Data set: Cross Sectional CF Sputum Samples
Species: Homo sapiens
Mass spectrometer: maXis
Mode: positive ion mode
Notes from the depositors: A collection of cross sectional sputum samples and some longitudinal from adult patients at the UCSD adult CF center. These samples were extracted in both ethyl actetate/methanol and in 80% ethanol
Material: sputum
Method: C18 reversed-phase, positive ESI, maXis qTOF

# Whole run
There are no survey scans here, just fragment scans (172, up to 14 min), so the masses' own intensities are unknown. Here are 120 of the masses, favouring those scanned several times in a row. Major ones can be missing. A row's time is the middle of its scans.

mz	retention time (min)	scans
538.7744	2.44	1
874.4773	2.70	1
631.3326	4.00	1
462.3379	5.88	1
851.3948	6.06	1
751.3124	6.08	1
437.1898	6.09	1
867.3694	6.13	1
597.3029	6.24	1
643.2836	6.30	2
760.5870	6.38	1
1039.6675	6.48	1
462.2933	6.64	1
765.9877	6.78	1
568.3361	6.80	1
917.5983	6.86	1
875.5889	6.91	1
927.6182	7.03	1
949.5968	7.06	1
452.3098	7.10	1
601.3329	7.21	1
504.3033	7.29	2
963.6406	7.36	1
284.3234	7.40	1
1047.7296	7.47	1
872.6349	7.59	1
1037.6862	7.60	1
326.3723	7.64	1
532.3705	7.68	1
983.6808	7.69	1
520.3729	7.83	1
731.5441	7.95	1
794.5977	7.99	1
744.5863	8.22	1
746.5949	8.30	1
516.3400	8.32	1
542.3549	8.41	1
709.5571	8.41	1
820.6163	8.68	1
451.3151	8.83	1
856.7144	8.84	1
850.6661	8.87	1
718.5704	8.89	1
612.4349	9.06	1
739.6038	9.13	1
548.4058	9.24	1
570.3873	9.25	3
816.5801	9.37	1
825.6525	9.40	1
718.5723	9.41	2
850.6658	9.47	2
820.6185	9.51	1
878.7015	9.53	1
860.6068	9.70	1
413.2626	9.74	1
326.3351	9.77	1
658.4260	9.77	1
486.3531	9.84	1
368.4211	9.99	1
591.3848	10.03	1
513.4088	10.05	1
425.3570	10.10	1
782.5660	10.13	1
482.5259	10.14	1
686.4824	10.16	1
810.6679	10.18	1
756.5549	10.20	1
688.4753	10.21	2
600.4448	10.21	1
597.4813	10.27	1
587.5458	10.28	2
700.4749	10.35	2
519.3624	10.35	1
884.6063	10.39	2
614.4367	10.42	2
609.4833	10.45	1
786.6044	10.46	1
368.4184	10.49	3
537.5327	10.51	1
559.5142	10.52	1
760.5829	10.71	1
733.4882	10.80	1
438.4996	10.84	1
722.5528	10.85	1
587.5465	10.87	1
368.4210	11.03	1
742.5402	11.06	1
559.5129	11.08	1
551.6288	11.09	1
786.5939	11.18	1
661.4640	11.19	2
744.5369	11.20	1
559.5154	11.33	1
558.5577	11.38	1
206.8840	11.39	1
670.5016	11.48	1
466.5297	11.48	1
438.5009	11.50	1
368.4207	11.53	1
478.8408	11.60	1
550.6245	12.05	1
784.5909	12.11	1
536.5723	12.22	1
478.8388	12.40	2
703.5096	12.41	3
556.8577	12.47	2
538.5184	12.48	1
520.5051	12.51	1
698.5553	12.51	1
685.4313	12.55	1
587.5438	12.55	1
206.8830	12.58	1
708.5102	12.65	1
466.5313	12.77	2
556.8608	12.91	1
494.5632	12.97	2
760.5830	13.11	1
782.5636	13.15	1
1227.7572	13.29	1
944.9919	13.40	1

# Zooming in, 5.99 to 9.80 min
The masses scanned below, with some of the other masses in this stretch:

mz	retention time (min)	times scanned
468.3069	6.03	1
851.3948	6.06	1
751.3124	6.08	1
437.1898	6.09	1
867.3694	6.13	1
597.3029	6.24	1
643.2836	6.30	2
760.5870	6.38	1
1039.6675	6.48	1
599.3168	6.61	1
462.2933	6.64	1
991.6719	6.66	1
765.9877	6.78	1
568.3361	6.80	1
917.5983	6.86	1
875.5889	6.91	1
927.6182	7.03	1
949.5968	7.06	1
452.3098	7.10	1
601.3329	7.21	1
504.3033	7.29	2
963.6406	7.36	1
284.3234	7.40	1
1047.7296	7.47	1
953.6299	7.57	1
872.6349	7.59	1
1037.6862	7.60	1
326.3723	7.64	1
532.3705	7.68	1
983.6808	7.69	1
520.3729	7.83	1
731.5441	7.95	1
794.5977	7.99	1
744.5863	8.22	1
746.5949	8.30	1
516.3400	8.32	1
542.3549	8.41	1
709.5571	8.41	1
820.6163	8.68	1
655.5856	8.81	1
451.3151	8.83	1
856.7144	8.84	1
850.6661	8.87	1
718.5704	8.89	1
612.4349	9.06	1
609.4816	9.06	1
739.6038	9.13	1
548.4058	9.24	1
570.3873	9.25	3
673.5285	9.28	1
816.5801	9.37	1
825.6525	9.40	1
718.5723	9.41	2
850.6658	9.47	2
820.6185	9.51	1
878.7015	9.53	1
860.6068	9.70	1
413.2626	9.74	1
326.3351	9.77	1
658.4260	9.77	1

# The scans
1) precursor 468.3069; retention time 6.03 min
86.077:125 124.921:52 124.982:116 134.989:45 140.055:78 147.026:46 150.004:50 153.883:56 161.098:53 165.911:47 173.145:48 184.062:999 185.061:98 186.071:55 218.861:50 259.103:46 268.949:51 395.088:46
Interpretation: Tentative composition C22H47NO7P+. This scan alone may not settle the call.

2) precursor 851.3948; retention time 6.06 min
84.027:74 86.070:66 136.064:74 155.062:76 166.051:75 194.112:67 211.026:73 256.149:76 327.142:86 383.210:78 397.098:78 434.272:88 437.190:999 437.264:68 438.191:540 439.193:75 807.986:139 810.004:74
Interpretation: Tentative composition C48H60NaO12+. This scan alone may not settle the call. Confidence 0.73.

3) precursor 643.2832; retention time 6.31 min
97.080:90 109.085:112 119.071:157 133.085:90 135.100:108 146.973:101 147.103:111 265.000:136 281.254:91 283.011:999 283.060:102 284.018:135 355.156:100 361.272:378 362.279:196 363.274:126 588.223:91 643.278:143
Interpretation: Tentative composition C29H49NaO12P+. This scan alone may not settle the call.

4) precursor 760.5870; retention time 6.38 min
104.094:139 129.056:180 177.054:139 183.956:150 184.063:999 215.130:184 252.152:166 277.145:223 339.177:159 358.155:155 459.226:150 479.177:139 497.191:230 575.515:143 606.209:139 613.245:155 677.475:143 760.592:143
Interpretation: Tentative composition C42H83NO8P+. This scan alone may not settle the call.

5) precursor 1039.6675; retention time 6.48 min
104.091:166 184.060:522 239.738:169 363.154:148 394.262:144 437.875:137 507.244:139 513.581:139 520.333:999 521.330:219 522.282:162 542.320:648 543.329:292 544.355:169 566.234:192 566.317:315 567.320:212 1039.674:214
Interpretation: Tentative composition C52H101N2O14P2+. This scan alone may not settle the call. Much of the strong signal is not assigned to this ion.

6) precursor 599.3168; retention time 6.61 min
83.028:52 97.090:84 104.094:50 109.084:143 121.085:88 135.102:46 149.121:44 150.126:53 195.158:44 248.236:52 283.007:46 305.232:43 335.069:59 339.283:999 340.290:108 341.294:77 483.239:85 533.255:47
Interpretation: Probably LPI 18:1, C27H51O12P, as [M+H]+. This scan alone may not settle the call. Confidence 0.70.

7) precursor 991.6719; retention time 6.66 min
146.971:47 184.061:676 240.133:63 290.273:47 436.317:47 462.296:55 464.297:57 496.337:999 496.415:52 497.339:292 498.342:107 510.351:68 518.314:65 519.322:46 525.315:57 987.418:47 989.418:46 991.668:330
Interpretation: Tentative composition C48H101N2O14P2+. Another ion of the same compound would help confirm this. Confidence 0.57.

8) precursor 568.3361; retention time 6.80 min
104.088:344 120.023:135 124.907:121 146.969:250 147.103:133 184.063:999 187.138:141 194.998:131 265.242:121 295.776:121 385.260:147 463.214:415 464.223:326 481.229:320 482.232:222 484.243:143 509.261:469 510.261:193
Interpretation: Neutral losses: C3H9N to 509.261.

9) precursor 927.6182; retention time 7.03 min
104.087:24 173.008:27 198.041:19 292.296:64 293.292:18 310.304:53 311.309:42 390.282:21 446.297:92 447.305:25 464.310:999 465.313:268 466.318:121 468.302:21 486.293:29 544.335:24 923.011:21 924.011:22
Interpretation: Tentative composition C46H93N2O12P2+. Another ion of the same compound would help confirm this. Confidence 0.84.

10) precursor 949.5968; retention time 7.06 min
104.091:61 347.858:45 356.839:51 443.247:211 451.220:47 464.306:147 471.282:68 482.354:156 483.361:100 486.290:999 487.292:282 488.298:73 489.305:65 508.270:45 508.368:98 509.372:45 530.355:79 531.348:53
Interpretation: Tentative composition C46H92N2NaO12P2+. Another ion of the same compound would help confirm this. Confidence 0.67.

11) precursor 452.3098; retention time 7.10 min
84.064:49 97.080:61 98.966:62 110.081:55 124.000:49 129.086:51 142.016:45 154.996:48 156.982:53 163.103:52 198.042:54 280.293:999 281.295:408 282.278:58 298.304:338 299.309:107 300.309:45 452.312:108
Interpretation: Tentative composition C22H47NO6P+. This scan alone may not settle the call.

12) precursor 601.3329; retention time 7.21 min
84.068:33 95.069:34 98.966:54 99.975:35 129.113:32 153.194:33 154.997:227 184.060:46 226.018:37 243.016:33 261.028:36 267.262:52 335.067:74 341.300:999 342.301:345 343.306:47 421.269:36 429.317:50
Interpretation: Tentative composition C27H54O12P+. This scan alone may not settle the call.

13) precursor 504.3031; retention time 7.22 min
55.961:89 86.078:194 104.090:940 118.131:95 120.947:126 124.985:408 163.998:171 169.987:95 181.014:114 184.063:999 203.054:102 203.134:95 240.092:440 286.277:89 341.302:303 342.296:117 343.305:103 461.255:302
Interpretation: Tentative composition C23H48NNaO7P+. This scan alone may not settle the call.

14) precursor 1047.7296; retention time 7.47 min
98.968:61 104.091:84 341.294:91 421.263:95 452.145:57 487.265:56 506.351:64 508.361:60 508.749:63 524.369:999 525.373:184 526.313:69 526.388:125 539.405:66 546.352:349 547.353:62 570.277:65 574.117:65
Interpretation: Composition C52H109N2O14P2+; not identified further. Another ion of the same compound would help confirm this. Much of the strong signal is not assigned to this ion.

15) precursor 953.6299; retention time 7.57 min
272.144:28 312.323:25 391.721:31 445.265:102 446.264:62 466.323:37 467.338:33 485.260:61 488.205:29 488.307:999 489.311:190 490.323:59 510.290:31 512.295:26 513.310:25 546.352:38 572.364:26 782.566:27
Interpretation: Tentative composition C46H96N2NaO12P2+. Confidence 0.68.

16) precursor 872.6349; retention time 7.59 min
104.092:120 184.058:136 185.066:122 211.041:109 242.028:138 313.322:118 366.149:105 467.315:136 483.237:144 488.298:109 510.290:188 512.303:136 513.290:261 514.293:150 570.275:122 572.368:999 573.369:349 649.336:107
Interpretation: Assigned product ions: 514.293 C26H45NO7P+, 483.237 C21H40O10P+, 185.066 C5H13O7+. Tentative composition C48H91NO10P+. Confidence 0.51.

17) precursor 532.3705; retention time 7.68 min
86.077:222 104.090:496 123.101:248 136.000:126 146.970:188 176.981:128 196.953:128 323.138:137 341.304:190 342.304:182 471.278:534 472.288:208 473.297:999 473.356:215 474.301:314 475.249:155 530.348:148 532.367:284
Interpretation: Neutral losses: C3H9N to 473.297. Tentative composition C26H56NNaO6P+. This scan alone may not settle the call.

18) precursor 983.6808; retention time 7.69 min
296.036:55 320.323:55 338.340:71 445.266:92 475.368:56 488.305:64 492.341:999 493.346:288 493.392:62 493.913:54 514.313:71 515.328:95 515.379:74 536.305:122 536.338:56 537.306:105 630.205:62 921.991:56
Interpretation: Tentative composition C50H101N2O12P2+. Another ion of the same compound would help confirm this. Confidence 0.65.

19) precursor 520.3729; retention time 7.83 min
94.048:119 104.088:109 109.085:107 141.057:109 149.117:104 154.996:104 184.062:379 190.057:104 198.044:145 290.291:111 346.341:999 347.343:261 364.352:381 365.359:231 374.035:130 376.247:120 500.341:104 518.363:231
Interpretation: Unassigned.

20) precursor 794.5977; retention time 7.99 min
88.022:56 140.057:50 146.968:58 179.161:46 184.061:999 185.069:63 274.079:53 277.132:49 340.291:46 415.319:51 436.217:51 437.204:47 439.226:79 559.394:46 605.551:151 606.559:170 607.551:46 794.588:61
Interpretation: Tentative composition C44H86NNaO7P+. Another ion of the same compound would help confirm this. Confidence 0.51.

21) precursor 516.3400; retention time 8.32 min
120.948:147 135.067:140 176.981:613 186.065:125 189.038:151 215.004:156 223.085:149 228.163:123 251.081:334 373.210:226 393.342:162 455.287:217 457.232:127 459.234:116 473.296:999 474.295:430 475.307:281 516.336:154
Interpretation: Neutral losses: C3H6 to 474.295. Tentative composition C25H52NNaO6P+. This scan alone may not settle the call.

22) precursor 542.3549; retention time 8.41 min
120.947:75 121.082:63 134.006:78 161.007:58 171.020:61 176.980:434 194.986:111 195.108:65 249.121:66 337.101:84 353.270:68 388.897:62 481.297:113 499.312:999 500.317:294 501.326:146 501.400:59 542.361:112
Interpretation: Tentative composition C27H54NNaO6P+. This scan alone may not settle the call.

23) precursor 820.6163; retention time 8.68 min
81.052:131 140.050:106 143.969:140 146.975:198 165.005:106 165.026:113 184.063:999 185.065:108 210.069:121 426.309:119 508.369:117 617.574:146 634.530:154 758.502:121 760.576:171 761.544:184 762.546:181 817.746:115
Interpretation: Neutral losses: C3H9N to 761.544. Tentative composition C48H87NO7P+. This scan alone may not settle the call.

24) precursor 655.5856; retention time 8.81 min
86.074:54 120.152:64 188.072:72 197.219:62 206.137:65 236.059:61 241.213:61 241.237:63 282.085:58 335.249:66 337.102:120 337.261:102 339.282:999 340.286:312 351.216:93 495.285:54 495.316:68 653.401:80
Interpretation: Tentative composition C38H80NaO6+. This scan alone may not settle the call. Much of the strong signal is not assigned to this ion.

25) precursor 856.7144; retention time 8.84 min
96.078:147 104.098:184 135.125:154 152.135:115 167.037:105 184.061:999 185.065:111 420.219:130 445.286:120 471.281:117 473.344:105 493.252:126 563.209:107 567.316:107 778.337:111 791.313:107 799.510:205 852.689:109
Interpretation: Tentative composition C50H99NO7P+. This scan alone may not settle the call.

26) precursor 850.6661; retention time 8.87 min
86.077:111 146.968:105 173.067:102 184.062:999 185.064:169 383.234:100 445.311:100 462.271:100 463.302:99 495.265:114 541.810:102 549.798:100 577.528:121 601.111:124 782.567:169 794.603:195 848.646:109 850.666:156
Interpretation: Neutral losses: C4H8 to 794.603. Tentative composition C50H93NO7P+. This scan alone may not settle the call. Confidence 0.70.

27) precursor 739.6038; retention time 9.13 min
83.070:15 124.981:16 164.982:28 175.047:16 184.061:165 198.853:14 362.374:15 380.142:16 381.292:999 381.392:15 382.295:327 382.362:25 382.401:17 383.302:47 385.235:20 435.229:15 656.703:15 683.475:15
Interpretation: Composition C42H84NaO8+; not identified further. This scan alone may not settle the call. Much of the strong signal is not assigned to this ion.

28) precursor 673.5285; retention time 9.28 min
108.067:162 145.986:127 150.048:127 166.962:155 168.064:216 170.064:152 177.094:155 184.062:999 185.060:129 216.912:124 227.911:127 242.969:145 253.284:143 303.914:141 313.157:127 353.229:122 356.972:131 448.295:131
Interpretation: Tentative composition C37H74N2O6P+. This scan alone may not settle the call.

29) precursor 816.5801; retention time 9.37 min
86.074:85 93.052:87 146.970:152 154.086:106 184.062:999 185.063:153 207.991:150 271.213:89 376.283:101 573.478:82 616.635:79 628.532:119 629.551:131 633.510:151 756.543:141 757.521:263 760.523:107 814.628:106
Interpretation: Tentatively the lipid PC O-38:5 (C46H84NO7P, [M+Na]+). Another ion of the same compound would help confirm this. Confidence 0.59.

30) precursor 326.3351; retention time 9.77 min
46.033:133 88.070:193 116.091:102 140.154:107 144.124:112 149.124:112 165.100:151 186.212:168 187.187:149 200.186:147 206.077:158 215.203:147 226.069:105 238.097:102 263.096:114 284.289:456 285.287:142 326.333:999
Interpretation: Neutral losses: C3H6 to 284.289.

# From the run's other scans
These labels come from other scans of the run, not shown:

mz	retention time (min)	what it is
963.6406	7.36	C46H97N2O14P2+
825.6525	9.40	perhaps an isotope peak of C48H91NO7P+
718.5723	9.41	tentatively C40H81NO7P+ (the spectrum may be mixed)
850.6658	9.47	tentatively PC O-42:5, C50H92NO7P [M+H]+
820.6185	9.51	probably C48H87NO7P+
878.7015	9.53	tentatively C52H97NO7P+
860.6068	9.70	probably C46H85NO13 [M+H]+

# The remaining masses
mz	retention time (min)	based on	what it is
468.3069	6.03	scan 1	tentatively C22H47NO7P+
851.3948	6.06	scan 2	tentatively C48H60NaO12+
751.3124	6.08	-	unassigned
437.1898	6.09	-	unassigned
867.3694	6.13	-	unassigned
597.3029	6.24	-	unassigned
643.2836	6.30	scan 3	tentatively C29H49NaO12P+
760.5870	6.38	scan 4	tentatively C42H83NO8P+
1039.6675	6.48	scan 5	tentatively C52H101N2O14P2+ (the spectrum may be mixed)
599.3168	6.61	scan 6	likely LPI 18:1, C27H51O12P [M+H]+
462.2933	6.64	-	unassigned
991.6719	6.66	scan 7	tentatively C48H101N2O14P2+
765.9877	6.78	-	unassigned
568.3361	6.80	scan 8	unassigned
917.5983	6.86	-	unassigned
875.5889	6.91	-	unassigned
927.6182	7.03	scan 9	tentatively C46H93N2O12P2+
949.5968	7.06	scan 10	tentatively C46H92N2NaO12P2+
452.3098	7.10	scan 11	tentatively C22H47NO6P+
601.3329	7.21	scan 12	tentatively C27H54O12P+
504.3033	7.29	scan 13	tentatively C23H48NNaO7P+
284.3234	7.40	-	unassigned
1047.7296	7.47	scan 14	probably C52H109N2O14P2+ (the spectrum may be mixed)
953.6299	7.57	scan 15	tentatively C46H96N2NaO12P2+
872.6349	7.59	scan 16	tentatively C48H91NO10P+
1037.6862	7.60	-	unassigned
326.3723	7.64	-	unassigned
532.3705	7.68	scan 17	tentatively C26H56NNaO6P+
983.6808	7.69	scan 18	tentatively C50H101N2O12P2+
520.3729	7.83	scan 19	unassigned
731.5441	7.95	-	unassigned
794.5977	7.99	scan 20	tentatively C44H86NNaO7P+
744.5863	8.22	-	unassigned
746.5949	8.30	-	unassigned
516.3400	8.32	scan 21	tentatively C25H52NNaO6P+
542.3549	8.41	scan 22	tentatively C27H54NNaO6P+
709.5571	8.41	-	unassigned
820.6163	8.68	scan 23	tentatively C48H87NO7P+
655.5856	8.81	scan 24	tentatively C38H80NaO6+ (the spectrum may be mixed)
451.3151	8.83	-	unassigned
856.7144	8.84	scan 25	tentatively C50H99NO7P+
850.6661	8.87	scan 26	tentatively C50H93NO7P+
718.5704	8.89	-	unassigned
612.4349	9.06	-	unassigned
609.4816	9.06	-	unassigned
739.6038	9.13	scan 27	probably C42H84NaO8+ (the spectrum may be mixed)
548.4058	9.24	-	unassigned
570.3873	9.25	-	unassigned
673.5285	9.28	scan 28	tentatively C37H74N2O6P+
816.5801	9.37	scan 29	tentatively PC O-38:5, C46H84NO7P [M+Na]+
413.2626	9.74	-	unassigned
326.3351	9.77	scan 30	unassigned
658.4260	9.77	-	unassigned